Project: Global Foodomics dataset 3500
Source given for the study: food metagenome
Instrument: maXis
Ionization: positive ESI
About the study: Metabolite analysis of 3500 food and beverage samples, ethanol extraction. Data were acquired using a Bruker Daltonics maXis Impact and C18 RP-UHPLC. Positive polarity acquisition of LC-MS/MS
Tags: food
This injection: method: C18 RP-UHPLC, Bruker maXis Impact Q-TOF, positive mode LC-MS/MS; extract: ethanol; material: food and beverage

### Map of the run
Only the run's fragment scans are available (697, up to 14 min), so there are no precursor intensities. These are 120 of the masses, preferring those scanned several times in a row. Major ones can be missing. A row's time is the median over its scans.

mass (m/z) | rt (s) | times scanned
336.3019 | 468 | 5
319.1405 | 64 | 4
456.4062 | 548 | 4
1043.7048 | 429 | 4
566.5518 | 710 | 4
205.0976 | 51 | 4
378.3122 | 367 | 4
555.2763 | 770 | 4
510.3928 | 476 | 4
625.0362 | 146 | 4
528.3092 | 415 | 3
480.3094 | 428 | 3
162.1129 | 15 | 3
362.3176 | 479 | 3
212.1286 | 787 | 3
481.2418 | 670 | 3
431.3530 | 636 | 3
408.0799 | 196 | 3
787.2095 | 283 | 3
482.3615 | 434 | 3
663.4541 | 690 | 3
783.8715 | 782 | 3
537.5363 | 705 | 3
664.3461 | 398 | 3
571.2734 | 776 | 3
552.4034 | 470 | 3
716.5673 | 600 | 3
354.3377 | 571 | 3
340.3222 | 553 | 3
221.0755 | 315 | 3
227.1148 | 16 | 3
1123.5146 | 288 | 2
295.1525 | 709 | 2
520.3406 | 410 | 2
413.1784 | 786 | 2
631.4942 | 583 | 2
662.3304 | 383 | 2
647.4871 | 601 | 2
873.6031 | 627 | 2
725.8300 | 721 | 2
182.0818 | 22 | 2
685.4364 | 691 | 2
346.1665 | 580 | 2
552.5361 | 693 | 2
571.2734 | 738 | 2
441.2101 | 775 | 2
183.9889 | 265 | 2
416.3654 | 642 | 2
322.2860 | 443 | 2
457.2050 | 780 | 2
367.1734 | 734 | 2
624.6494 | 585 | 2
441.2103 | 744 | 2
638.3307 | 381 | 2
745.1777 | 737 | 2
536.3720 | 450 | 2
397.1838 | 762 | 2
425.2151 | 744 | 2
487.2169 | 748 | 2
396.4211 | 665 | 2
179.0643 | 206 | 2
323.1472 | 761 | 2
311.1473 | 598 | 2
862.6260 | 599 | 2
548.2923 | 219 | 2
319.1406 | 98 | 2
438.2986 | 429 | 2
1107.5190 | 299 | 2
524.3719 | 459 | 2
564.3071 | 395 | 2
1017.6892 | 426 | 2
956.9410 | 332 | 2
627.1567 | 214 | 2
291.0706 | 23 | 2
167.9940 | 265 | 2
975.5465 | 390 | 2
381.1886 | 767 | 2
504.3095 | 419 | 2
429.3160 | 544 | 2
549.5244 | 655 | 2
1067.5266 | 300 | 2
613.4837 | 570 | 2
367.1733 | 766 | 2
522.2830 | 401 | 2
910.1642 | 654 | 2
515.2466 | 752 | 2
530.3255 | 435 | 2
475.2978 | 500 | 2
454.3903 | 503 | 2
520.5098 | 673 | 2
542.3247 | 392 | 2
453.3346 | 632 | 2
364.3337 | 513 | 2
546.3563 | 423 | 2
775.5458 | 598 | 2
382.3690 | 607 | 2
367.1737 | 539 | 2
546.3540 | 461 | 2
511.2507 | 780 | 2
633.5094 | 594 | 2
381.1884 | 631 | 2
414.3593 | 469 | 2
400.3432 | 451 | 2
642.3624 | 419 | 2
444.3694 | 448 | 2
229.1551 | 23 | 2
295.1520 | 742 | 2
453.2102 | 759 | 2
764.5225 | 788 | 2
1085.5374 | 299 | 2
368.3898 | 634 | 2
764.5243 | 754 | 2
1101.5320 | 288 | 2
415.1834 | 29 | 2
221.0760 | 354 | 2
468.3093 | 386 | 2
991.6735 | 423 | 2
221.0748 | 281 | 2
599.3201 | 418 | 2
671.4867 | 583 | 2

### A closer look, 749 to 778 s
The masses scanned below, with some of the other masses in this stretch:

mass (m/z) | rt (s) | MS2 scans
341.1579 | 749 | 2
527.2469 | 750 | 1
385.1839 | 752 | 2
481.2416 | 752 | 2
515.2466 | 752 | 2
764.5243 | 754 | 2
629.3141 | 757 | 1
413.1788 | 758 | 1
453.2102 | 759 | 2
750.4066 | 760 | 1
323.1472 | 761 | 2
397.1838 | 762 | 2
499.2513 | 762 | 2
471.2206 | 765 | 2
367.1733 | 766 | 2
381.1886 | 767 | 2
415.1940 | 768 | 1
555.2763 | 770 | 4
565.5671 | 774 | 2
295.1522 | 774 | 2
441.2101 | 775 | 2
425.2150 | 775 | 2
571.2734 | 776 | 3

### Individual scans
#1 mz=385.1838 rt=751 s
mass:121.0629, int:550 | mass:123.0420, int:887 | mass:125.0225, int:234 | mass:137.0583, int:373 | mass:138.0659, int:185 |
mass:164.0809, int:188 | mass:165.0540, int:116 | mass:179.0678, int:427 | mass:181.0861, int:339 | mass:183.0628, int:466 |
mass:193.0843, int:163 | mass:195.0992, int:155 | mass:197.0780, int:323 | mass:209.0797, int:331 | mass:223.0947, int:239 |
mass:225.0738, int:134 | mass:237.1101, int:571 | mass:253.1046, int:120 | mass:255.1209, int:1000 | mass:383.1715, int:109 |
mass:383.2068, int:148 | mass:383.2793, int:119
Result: Tentative composition C17H30NaO8+. Confidence 0.60.
Annotated peaks:
  m/z 121.0629 C6H10NaO+
  m/z 125.0225 C4H6NaO3+
  m/z 137.0583 C6H10NaO2+
  m/z 165.0540 C7H10NaO3+
  m/z 179.0678 C8H12NaO3+
  m/z 181.0861 C10H13O3+
  m/z 183.0628 C7H12NaO4+
  m/z 193.0843 C9H14NaO3+
  m/z 195.0992 C9H16NaO3+
  m/z 209.0797 C9H14NaO4+
  m/z 223.0947 C10H16NaO4+
  m/z 225.0738 C9H14NaO5+
  m/z 237.1101 C11H18NaO4+
  m/z 255.1209 C11H20NaO5+

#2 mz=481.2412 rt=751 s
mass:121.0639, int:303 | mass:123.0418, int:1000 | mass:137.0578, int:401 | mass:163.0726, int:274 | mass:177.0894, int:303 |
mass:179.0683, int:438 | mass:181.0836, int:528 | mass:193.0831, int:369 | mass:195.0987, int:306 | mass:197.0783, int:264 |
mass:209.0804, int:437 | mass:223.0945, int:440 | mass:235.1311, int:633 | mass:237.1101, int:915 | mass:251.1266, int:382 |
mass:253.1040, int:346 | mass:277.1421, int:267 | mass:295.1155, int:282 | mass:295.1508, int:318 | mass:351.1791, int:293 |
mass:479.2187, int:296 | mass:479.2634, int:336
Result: No annotation.

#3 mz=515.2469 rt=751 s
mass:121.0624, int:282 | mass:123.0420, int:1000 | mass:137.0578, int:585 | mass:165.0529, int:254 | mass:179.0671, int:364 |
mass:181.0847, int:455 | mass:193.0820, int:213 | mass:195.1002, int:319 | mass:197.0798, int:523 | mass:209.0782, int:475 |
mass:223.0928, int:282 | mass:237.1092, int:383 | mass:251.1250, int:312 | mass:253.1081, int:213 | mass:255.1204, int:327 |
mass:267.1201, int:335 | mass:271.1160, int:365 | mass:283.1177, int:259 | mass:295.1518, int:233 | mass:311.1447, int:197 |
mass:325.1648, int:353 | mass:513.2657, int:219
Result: Tentative composition C21H35N6O9+. The call may need more than this one scan. Confidence 0.78.
Annotated peaks:
  m/z 179.0671 C5H11N2O5+
  m/z 181.0847 C6H9N6O+
  m/z 193.0820 C6H13N2O5+
  m/z 195.1002 C7H11N6O+
  m/z 197.0798 C6H9N6O2+
  m/z 209.0782 C6H13N2O6+
  m/z 223.0928 C7H15N2O6+
  m/z 237.1092 C8H17N2O6+
  m/z 251.1250 C9H19N2O6+
  m/z 253.1081 C13H17O5+
  m/z 267.1201 C9H19N2O7+
  m/z 271.1160 C9H15N6O4+
  m/z 283.1177 C12H17N3O5+•
  m/z 325.1648 C15H23N3O5+•

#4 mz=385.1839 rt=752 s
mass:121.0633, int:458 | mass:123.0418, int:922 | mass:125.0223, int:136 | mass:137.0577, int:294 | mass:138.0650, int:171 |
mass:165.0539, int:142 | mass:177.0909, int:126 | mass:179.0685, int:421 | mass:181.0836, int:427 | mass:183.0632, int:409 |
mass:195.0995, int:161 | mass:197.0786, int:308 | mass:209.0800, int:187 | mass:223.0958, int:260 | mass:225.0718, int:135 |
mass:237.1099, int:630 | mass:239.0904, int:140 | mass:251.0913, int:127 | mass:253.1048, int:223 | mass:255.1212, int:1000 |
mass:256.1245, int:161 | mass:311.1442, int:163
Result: Tentative composition C17H30NaO8+. Confidence 0.60.
Annotated peaks:
  m/z 121.0633 C6H10NaO+
  m/z 125.0223 C4H6NaO3+
  m/z 137.0577 C6H10NaO2+
  m/z 165.0539 C7H10NaO3+
  m/z 179.0685 C8H12NaO3+
  m/z 181.0836 C8H14NaO3+
  m/z 183.0632 C7H12NaO4+
  m/z 195.0995 C9H16NaO3+
  m/z 197.0786 C8H14NaO4+
  m/z 209.0800 C9H14NaO4+
  m/z 223.0958 C10H16NaO4+
  m/z 237.1099 C11H18NaO4+
  m/z 239.0904 C10H16NaO5+
  m/z 255.1212 C11H20NaO5+

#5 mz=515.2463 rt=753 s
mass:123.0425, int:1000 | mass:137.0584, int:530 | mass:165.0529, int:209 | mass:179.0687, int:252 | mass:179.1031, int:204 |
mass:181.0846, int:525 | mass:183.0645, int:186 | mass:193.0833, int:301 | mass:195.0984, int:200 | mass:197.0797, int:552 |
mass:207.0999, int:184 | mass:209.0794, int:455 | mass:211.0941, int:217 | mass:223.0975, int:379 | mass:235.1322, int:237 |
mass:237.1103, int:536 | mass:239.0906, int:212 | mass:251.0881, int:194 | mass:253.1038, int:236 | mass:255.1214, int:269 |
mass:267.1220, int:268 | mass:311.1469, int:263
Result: Tentative composition C21H35N6O9+. The call may need more than this one scan. Confidence 0.76.
Annotated peaks:
  m/z 179.0687 C6H7N6O+
  m/z 179.1031 C6H15N2O4+
  m/z 181.0846 C6H9N6O+
  m/z 183.0645 C7H9N3O3+•
  m/z 195.0984 C6H15N2O5+
  m/z 197.0797 C6H9N6O2+
  m/z 207.0999 C8H11N6O+
  m/z 209.0794 C7H9N6O2+
  m/z 223.0975 C12H15O4+
  m/z 235.1322 C10H15N6O+
  m/z 239.0906 C8H11N6O3+
  m/z 251.0881 C8H15N2O7+
  m/z 253.1038 C8H17N2O7+
  m/z 255.1214 C9H15N6O3+
  m/z 267.1220 C10H15N6O3+

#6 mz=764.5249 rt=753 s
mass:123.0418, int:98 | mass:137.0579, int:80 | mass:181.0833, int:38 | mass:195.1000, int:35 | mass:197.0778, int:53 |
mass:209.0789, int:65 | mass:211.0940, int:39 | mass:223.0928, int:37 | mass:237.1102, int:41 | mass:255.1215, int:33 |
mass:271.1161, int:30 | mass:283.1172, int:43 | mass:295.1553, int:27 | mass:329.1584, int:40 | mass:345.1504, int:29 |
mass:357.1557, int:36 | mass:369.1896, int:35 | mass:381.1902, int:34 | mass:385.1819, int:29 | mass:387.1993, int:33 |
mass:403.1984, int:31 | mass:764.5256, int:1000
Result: Ion formula C43H75NO8P+; adduct and structure open. A better scan would help confirm this.

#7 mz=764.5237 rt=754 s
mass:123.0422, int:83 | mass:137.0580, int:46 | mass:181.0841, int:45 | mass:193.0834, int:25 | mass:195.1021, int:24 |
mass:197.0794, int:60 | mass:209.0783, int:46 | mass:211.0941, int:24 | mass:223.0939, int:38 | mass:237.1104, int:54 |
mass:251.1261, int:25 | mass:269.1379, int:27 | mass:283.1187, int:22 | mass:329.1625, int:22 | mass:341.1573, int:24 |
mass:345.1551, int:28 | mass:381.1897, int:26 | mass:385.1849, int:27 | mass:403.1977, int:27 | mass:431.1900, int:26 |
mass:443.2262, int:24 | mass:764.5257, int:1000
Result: Ion formula C43H75NO8P+; adduct and structure open. A better scan would help confirm this.

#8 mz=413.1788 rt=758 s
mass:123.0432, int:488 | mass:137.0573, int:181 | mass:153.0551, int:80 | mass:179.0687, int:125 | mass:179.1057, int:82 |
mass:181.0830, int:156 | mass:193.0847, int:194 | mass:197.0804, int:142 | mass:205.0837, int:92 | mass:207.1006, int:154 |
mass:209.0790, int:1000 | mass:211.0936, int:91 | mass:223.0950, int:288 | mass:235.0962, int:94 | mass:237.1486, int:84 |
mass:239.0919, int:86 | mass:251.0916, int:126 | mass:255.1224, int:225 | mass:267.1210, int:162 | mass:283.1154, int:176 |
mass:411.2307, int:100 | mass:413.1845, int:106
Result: C18H30NaO9+; most likely C18H30O9 as [M+Na]+. No structure assigned. A better scan would help confirm this. Confidence 0.75.
Annotated peaks:
  m/z 137.0573 C6H10NaO2+
  m/z 153.0551 C8H9O3+
  m/z 179.0687 C8H12NaO3+
  m/z 179.1057 C9H16NaO2+
  m/z 193.0847 C9H14NaO3+
  m/z 205.0837 C10H14NaO3+
  m/z 207.1006 C10H16NaO3+
  m/z 209.0790 C9H14NaO4+
  m/z 223.0950 C10H16NaO4+
  m/z 235.0962 C11H16NaO4+
  m/z 239.0919 C12H15O5+
  m/z 255.1224 C11H20NaO5+
  m/z 267.1210 C12H20NaO5+
  m/z 413.1845 precursor

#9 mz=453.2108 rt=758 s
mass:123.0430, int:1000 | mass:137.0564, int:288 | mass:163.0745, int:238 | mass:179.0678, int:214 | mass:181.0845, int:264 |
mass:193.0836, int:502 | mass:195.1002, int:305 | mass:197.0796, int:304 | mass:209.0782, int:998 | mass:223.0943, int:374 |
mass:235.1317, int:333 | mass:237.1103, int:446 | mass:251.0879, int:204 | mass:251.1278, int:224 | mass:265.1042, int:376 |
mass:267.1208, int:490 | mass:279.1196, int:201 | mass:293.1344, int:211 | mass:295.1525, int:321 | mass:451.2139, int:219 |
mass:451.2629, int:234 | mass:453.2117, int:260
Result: C21H34NaO9+; most likely C21H34O9 as [M+Na]+. No structure assigned. Confidence 0.75.
Annotated peaks:
  m/z 163.0745 C8H12NaO2+
  m/z 179.0678 C8H12NaO3+
  m/z 181.0845 C8H14NaO3+
  m/z 193.0836 C9H14NaO3+
  m/z 195.1002 C9H16NaO3+
  m/z 197.0796 C8H14NaO4+
  m/z 223.0943 C10H16NaO4+
  m/z 235.1317 C12H20NaO3+
  m/z 237.1103 C11H18NaO4+
  m/z 267.1208 C12H20NaO5+
  m/z 295.1525 C14H24NaO5+
  m/z 453.2117 precursor

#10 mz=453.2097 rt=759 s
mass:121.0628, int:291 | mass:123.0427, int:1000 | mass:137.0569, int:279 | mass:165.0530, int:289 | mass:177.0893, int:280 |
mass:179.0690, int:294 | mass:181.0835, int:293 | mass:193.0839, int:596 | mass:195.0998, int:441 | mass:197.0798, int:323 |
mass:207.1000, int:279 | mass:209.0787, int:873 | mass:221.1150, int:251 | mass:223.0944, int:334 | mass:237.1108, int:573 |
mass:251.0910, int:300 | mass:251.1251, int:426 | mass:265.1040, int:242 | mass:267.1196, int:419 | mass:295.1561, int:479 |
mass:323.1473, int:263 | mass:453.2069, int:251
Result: C21H34NaO9+; most likely C21H34O9 as [M+Na]+. No structure assigned. Confidence 0.76.
Annotated peaks:
  m/z 121.0628 C6H10NaO+
  m/z 165.0530 C7H10NaO3+
  m/z 177.0893 C9H14NaO2+
  m/z 179.0690 C8H12NaO3+
  m/z 181.0835 C8H14NaO3+
  m/z 193.0839 C9H14NaO3+
  m/z 195.0998 C9H16NaO3+
  m/z 197.0798 C8H14NaO4+
  m/z 207.1000 C10H16NaO3+
  m/z 209.0787 C9H14NaO4+
  m/z 221.1150 C11H18NaO3+
  m/z 223.0944 C10H16NaO4+
  m/z 237.1108 C11H18NaO4+
  m/z 251.0910 C11H16NaO5+
  m/z 295.1561 C16H23O5+
  m/z 323.1473 C15H24NaO6+
  m/z 453.2069 precursor

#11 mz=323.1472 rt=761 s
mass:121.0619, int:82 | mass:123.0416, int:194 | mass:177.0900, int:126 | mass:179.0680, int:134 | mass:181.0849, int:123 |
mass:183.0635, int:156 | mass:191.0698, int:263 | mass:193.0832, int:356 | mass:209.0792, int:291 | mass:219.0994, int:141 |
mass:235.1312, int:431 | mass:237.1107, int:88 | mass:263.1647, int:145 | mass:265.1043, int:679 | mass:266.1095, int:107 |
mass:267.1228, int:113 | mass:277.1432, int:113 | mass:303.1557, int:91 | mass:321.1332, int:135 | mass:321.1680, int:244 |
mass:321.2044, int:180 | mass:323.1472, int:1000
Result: C15H24NaO6+; most likely C15H24O6 as [M+Na]+. No structure assigned.

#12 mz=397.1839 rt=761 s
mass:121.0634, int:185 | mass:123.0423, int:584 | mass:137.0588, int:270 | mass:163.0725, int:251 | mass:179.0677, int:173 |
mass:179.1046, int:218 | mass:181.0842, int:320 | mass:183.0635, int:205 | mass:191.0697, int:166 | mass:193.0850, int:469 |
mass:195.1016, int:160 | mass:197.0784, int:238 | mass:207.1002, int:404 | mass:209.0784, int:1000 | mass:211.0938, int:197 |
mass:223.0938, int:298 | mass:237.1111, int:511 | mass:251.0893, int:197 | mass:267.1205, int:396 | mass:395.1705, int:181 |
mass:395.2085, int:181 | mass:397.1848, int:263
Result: C18H30NaO8+; most likely C18H30O8 as [M+Na]+. No structure assigned. Confidence 0.86.
Annotated peaks:
  m/z 121.0634 C6H10NaO+
  m/z 137.0588 C6H10NaO2+
  m/z 179.1046 C9H16NaO2+
  m/z 181.0842 C8H14NaO3+
  m/z 183.0635 C7H12NaO4+
  m/z 191.0697 C9H12NaO3+
  m/z 193.0850 C9H14NaO3+
  m/z 195.1016 C11H15O3+
  m/z 207.1002 C10H16NaO3+
  m/z 237.1111 C11H18NaO4+
  m/z 251.0893 C11H16NaO5+
  m/z 397.1848 precursor

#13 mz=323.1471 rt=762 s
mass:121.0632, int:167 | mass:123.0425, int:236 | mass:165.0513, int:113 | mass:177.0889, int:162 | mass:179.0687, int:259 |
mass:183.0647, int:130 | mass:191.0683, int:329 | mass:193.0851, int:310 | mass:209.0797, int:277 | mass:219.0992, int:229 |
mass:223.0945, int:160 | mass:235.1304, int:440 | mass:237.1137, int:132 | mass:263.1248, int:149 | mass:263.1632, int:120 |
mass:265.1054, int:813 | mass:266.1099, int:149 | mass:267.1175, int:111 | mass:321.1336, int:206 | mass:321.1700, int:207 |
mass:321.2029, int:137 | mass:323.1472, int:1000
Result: C15H24NaO6+; most likely C15H24O6 as [M+Na]+. No structure assigned. A better scan would help confirm this. Confidence 0.83.
Annotated peaks:
  m/z 121.0632 C6H10NaO+
  m/z 177.0889 C9H14NaO2+
  m/z 179.0687 C8H12NaO3+
  m/z 191.0683 C9H12NaO3+
  m/z 193.0851 C9H14NaO3+
  m/z 209.0797 C9H14NaO4+
  m/z 223.0945 C10H16NaO4+
  m/z 237.1137 C13H17O4+
  m/z 265.1054 C12H18NaO5+
  m/z 323.1472 precursor

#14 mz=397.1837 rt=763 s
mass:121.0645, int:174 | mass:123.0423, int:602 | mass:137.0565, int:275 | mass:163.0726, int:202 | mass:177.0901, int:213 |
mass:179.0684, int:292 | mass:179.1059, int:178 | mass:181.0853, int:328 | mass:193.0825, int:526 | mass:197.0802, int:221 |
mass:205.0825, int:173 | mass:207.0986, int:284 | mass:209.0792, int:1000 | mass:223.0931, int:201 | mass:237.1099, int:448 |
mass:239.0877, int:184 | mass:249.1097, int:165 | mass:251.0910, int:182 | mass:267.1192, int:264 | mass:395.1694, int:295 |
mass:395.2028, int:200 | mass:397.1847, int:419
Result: C18H30NaO8+; most likely C18H30O8 as [M+Na]+. No structure assigned. A better scan would help confirm this. Confidence 0.84.
Annotated peaks:
  m/z 121.0645 C8H9O+
  m/z 177.0901 C9H14NaO2+
  m/z 179.0684 C8H12NaO3+
  m/z 179.1059 C9H16NaO2+
  m/z 181.0853 C8H14NaO3+
  m/z 197.0802 C8H14NaO4+
  m/z 209.0792 C9H14NaO4+
  m/z 251.0910 C11H16NaO5+
  m/z 397.1847 precursor

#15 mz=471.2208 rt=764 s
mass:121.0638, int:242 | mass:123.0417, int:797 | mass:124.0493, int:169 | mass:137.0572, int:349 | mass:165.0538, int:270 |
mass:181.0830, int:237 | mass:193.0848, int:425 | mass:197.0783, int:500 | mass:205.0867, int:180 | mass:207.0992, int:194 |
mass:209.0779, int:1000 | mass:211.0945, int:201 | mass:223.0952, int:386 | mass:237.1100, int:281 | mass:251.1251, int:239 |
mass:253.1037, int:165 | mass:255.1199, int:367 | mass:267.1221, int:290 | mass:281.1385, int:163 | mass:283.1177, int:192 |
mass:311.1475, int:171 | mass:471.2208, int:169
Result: Tentative composition C21H36NaO10+. This ion alone may not settle the call. Confidence 0.54.
Annotated peaks:
  m/z 121.0638 C6H10NaO+
  m/z 137.0572 C6H10NaO2+
  m/z 165.0538 C7H10NaO3+
  m/z 193.0848 C9H14NaO3+
  m/z 205.0867 C12H13O3+
  m/z 207.0992 C10H16NaO3+
  m/z 211.0945 C9H16NaO4+
  m/z 223.0952 C10H16NaO4+
  m/z 237.1100 C11H18NaO4+
  m/z 267.1221 C12H20NaO5+
  m/z 283.1177 C12H20NaO6+
  m/z 311.1475 C14H24NaO6+
  m/z 471.2208 precursor

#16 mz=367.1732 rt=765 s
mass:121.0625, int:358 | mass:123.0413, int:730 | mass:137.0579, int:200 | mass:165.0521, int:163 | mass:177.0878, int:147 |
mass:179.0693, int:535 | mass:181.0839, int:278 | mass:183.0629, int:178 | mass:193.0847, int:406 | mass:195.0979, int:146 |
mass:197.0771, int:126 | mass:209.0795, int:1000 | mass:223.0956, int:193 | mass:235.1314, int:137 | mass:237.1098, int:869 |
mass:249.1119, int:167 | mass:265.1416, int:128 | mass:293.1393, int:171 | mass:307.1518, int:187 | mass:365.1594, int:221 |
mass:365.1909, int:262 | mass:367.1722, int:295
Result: Tentative composition C17H28NaO7+. The call may need more than this one scan. Confidence 0.69.
Annotated peaks:
  m/z 121.0625 C6H10NaO+
  m/z 137.0579 C6H10NaO2+
  m/z 165.0521 C7H10NaO3+
  m/z 179.0693 C8H12NaO3+
  m/z 181.0839 C8H14NaO3+
  m/z 183.0629 C7H12NaO4+
  m/z 193.0847 C9H14NaO3+
  m/z 209.0795 C9H14NaO4+
  m/z 223.0956 C10H16NaO4+
  m/z 235.1314 C12H20NaO3+
  m/z 249.1119 C12H18NaO4+
  m/z 265.1416 C13H22NaO4+
  m/z 293.1393 C16H21O5+
  m/z 367.1722 precursor

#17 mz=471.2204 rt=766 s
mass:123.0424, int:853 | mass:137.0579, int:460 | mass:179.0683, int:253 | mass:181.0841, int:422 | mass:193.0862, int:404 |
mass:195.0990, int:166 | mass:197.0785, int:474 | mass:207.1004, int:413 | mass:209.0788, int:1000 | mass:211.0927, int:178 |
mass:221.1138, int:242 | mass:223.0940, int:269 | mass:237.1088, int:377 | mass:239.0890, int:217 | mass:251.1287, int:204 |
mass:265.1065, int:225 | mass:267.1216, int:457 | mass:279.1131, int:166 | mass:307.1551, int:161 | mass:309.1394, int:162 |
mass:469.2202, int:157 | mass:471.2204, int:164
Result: No annotation.

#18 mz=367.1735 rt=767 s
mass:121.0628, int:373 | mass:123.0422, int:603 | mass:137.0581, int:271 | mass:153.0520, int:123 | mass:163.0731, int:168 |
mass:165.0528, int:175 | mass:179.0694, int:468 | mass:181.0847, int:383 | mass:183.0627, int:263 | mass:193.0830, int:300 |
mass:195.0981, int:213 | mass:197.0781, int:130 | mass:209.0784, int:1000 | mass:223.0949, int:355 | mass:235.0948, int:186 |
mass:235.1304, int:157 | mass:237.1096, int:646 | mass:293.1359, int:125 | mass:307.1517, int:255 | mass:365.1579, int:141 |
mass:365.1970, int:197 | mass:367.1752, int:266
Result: Tentative composition C17H28NaO7+. The call may need more than this one scan. Confidence 0.70.
Annotated peaks:
  m/z 121.0628 C6H10NaO+
  m/z 137.0581 C6H10NaO2+
  m/z 153.0520 C6H10NaO3+
  m/z 163.0731 C8H12NaO2+
  m/z 165.0528 C7H10NaO3+
  m/z 179.0694 C8H12NaO3+
  m/z 181.0847 C8H14NaO3+
  m/z 183.0627 C7H12NaO4+
  m/z 223.0949 C10H16NaO4+
  m/z 235.0948 C11H16NaO4+
  m/z 367.1752 precursor

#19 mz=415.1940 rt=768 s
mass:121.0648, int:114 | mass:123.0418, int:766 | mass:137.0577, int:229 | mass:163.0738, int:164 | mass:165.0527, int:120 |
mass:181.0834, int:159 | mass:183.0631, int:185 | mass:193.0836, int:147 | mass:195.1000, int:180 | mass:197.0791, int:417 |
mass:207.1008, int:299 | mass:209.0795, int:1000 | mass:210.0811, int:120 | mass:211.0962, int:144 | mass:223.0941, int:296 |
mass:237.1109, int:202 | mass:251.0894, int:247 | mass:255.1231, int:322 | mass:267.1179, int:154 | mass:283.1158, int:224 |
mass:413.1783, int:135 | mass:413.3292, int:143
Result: Tentative composition C18H32NaO9+. This ion alone may not settle the call. Confidence 0.82.
Annotated peaks:
  m/z 121.0648 C8H9O+
  m/z 137.0577 C6H10NaO2+
  m/z 163.0738 C8H12NaO2+
  m/z 165.0527 C7H10NaO3+
  m/z 181.0834 C8H14NaO3+
  m/z 183.0631 C7H12NaO4+
  m/z 193.0836 C9H14NaO3+
  m/z 195.1000 C9H16NaO3+
  m/z 197.0791 C8H14NaO4+
  m/z 207.1008 C10H16NaO3+
  m/z 209.0795 C9H14NaO4+
  m/z 237.1109 C11H18NaO4+
  m/z 251.0894 C11H16NaO5+
  m/z 255.1231 C13H19O5+
  m/z 283.1158 C12H20NaO6+

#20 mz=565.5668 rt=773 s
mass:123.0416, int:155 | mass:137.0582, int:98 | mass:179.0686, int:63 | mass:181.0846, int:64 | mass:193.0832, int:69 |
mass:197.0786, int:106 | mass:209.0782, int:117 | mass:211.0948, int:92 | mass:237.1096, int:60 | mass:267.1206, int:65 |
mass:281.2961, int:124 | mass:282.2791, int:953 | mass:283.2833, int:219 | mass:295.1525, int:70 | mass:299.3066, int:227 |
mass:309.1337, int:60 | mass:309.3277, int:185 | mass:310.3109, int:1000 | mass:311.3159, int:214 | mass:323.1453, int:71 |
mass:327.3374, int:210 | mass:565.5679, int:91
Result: Tentative composition C36H73N2O2+.

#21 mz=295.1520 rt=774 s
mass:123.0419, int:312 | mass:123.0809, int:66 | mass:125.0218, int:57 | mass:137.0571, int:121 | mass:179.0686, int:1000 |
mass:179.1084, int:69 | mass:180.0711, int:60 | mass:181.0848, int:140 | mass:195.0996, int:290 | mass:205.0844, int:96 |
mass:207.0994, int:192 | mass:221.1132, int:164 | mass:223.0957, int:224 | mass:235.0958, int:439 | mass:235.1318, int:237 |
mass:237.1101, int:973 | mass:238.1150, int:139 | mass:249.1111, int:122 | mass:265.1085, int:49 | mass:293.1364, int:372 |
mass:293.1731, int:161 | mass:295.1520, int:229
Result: Tentative composition C14H24NaO5+. Confidence 0.80.
Ranked candidates for C14H24O5 [M+Na]+:
  1,2-bis[(4S)-2,2-dimethyl-1,3-dioxolan-4-yl]but-3-en-2-ol, C=CC(O)(CC1COC(C)(C)O1)C1COC(C)(C)O1 16%
  none of these 84%
Annotated peaks:
  m/z 123.0809 C8H11O+
  m/z 125.0218 C4H6NaO3+
  m/z 137.0571 C6H10NaO2+
  m/z 179.0686 C8H12NaO3+
  m/z 179.1084 C11H15O2+
  m/z 181.0848 C8H14NaO3+
  m/z 195.0996 C9H16NaO3+
  m/z 205.0844 C10H14NaO3+
  m/z 207.0994 C10H16NaO3+
  m/z 223.0957 C10H16NaO4+
  m/z 235.0958 C11H16NaO4+
  m/z 235.1318 C12H20NaO3+
  m/z 237.1101 C11H18NaO4+
  m/z 249.1111 C12H18NaO4+
  m/z 295.1520 precursor

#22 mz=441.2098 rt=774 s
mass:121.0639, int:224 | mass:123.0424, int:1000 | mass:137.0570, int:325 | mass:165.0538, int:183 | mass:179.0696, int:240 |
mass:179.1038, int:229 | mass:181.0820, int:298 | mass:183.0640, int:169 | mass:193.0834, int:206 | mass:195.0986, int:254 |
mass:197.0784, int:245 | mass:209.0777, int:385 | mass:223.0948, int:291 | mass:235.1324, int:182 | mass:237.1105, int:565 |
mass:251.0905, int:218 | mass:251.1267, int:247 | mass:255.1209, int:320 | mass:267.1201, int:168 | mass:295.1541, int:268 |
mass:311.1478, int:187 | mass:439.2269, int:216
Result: C20H34NaO9+; most likely C20H34O9 as [M+Na]+. No structure assigned. A better scan would help confirm this. Confidence 0.80.
Annotated peaks:
  m/z 121.0639 C6H10NaO+
  m/z 137.0570 C6H10NaO2+
  m/z 165.0538 C7H10NaO3+
  m/z 179.0696 C8H12NaO3+
  m/z 183.0640 C7H12NaO4+
  m/z 223.0948 C10H16NaO4+
  m/z 235.1324 C12H20NaO3+
  m/z 237.1105 C11H18NaO4+
  m/z 251.0905 C11H16NaO5+
  m/z 251.1267 C12H20NaO4+
  m/z 255.1209 C11H20NaO5+
  m/z 295.1541 C14H24NaO5+
  m/z 311.1478 C14H24NaO6+

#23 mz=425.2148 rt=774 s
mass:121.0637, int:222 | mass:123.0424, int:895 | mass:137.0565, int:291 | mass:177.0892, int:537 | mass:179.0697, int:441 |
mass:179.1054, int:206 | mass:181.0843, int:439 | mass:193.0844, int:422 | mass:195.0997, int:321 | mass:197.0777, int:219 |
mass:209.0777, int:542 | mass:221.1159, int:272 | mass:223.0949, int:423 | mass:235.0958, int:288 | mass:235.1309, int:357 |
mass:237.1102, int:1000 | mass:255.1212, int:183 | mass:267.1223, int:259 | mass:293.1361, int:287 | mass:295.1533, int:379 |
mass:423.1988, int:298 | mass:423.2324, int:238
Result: C20H34NaO8+; most likely C20H34O8 as [M+Na]+. No structure assigned. Confidence 0.89.
Annotated peaks:
  m/z 121.0637 C6H10NaO+
  m/z 177.0892 C9H14NaO2+
  m/z 179.0697 C8H12NaO3+
  m/z 179.1054 C9H16NaO2+
  m/z 181.0843 C8H14NaO3+
  m/z 193.0844 C9H14NaO3+
  m/z 195.0997 C9H16NaO3+
  m/z 221.1159 C11H18NaO3+
  m/z 223.0949 C10H16NaO4+
  m/z 235.0958 C11H16NaO4+
  m/z 235.1309 C12H20NaO3+
  m/z 237.1102 C11H18NaO4+
  m/z 255.1212 C11H20NaO5+
  m/z 267.1223 C12H20NaO5+
  m/z 295.1533 C14H24NaO5+

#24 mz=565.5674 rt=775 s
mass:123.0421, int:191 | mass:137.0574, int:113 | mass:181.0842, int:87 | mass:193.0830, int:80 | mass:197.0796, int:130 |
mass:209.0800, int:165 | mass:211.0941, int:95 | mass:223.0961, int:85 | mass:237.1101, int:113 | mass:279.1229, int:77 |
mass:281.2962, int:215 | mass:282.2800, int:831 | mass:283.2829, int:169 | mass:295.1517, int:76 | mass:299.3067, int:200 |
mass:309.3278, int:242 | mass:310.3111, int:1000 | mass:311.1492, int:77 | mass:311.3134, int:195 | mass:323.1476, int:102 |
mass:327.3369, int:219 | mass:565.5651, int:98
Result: [M+H]+ of C36H72N2O2; probably N-[2-(hexadecanoylamino)ethyl]octadecanamide, CCCCCCCCCCCCCCCCCC(=O)NCCNC(=O)CCCCCCCCCCCCCCC or a near isomer. Confidence 0.73. Class: Fatty Acyls. A better scan would help confirm this.
Annotated peaks:
  m/z 281.2962 C18H37N2+
  m/z 282.2800 C18H36NO+
  m/z 299.3067 C18H39N2O+
  m/z 309.3278 C20H41N2+
  m/z 310.3111 C20H40NO+
  m/z 565.5651 precursor

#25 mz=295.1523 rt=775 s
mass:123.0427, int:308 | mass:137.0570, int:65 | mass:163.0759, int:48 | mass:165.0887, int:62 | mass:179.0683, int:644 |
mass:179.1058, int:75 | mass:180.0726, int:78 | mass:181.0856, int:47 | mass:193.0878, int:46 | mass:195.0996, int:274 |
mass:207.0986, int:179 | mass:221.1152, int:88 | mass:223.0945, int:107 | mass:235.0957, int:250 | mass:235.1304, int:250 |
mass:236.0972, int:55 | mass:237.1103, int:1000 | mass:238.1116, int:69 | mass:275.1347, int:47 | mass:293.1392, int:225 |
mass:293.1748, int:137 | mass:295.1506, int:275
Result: Tentative composition C14H24NaO5+. Confidence 0.80.
Ranked candidates for C14H24O5 [M+Na]+:
  1,2-bis[(4S)-2,2-dimethyl-1,3-dioxolan-4-yl]but-3-en-2-ol, C=CC(O)(CC1COC(C)(C)O1)C1COC(C)(C)O1 16%
  none of these 84%
Annotated peaks:
  m/z 165.0887 C8H14NaO2+
  m/z 179.0683 C8H12NaO3+
  m/z 179.1058 C9H16NaO2+
  m/z 193.0878 C11H13O3+
  m/z 195.0996 C9H16NaO3+
  m/z 221.1152 C11H18NaO3+
  m/z 223.0945 C10H16NaO4+
  m/z 235.0957 C11H16NaO4+
  m/z 237.1103 C11H18NaO4+
  m/z 295.1506 precursor

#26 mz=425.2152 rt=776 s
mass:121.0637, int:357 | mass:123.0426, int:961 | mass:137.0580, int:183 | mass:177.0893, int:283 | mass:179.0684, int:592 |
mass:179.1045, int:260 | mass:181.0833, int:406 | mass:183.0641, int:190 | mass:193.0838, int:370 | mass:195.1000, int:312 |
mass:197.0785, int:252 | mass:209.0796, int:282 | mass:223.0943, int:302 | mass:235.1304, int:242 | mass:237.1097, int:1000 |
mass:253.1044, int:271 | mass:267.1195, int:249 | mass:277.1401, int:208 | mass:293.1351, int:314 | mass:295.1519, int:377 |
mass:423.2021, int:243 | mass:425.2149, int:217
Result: C20H34NaO8+; most likely C20H34O8 as [M+Na]+. No structure assigned. Confidence 0.90.
Annotated peaks:
  m/z 121.0637 C6H10NaO+
  m/z 137.0580 C6H10NaO2+
  m/z 177.0893 C9H14NaO2+
  m/z 179.0684 C8H12NaO3+
  m/z 179.1045 C9H16NaO2+
  m/z 183.0641 C7H12NaO4+
  m/z 193.0838 C9H14NaO3+
  m/z 195.1000 C9H16NaO3+
  m/z 197.0785 C8H14NaO4+
  m/z 209.0796 C9H14NaO4+
  m/z 223.0943 C10H16NaO4+
  m/z 425.2149 precursor

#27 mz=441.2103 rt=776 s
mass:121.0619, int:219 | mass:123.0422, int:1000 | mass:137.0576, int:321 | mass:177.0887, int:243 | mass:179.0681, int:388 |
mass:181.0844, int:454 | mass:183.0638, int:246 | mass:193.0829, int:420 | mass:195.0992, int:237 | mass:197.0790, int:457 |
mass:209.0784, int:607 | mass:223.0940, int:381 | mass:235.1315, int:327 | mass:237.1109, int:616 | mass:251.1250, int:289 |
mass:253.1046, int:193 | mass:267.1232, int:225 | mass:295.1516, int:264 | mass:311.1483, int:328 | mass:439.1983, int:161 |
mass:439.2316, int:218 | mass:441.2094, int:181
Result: C20H34NaO9+; most likely C20H34O9 as [M+Na]+. No structure assigned. A better scan would help confirm this. Confidence 0.81.
Annotated peaks:
  m/z 137.0576 C6H10NaO2+
  m/z 177.0887 C9H14NaO2+
  m/z 179.0681 C8H12NaO3+
  m/z 181.0844 C8H14NaO3+
  m/z 183.0638 C7H12NaO4+
  m/z 195.0992 C9H16NaO3+
  m/z 197.0790 C8H14NaO4+
  m/z 235.1315 C12H20NaO3+
  m/z 237.1109 C11H18NaO4+
  m/z 267.1232 C14H19O5+
  m/z 311.1483 C14H24NaO6+
  m/z 441.2094 precursor

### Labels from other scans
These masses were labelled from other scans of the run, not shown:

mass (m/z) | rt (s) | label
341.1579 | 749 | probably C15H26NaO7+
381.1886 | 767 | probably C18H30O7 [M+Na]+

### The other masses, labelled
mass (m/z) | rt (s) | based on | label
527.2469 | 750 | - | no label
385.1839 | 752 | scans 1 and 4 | tentatively C17H30NaO8+
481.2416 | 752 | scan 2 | no label
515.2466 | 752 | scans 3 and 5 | tentatively C21H35N6O9+
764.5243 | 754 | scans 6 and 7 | probably C43H75NO8P+
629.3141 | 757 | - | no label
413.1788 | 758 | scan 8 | probably C18H30O9 [M+Na]+
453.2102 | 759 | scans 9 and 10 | probably C21H34O9 [M+Na]+
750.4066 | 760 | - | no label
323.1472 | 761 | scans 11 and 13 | probably C15H24O6 [M+Na]+
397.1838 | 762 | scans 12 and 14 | probably C18H30O8 [M+Na]+
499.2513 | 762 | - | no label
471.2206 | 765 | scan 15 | tentatively C21H36NaO10+
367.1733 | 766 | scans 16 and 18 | tentatively C17H28NaO7+
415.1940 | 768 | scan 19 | tentatively C18H32NaO9+
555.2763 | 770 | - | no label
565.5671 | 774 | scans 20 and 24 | likely N-[2-(hexadecanoylamino)ethyl]octadecanamide or an isomer, C36H72N2O2 [M+H]+, usually a lab contaminant
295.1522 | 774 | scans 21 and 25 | tentatively C14H24NaO5+
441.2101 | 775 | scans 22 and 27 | probably C20H34O9 [M+Na]+
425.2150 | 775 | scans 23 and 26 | probably C20H34O8 [M+Na]+
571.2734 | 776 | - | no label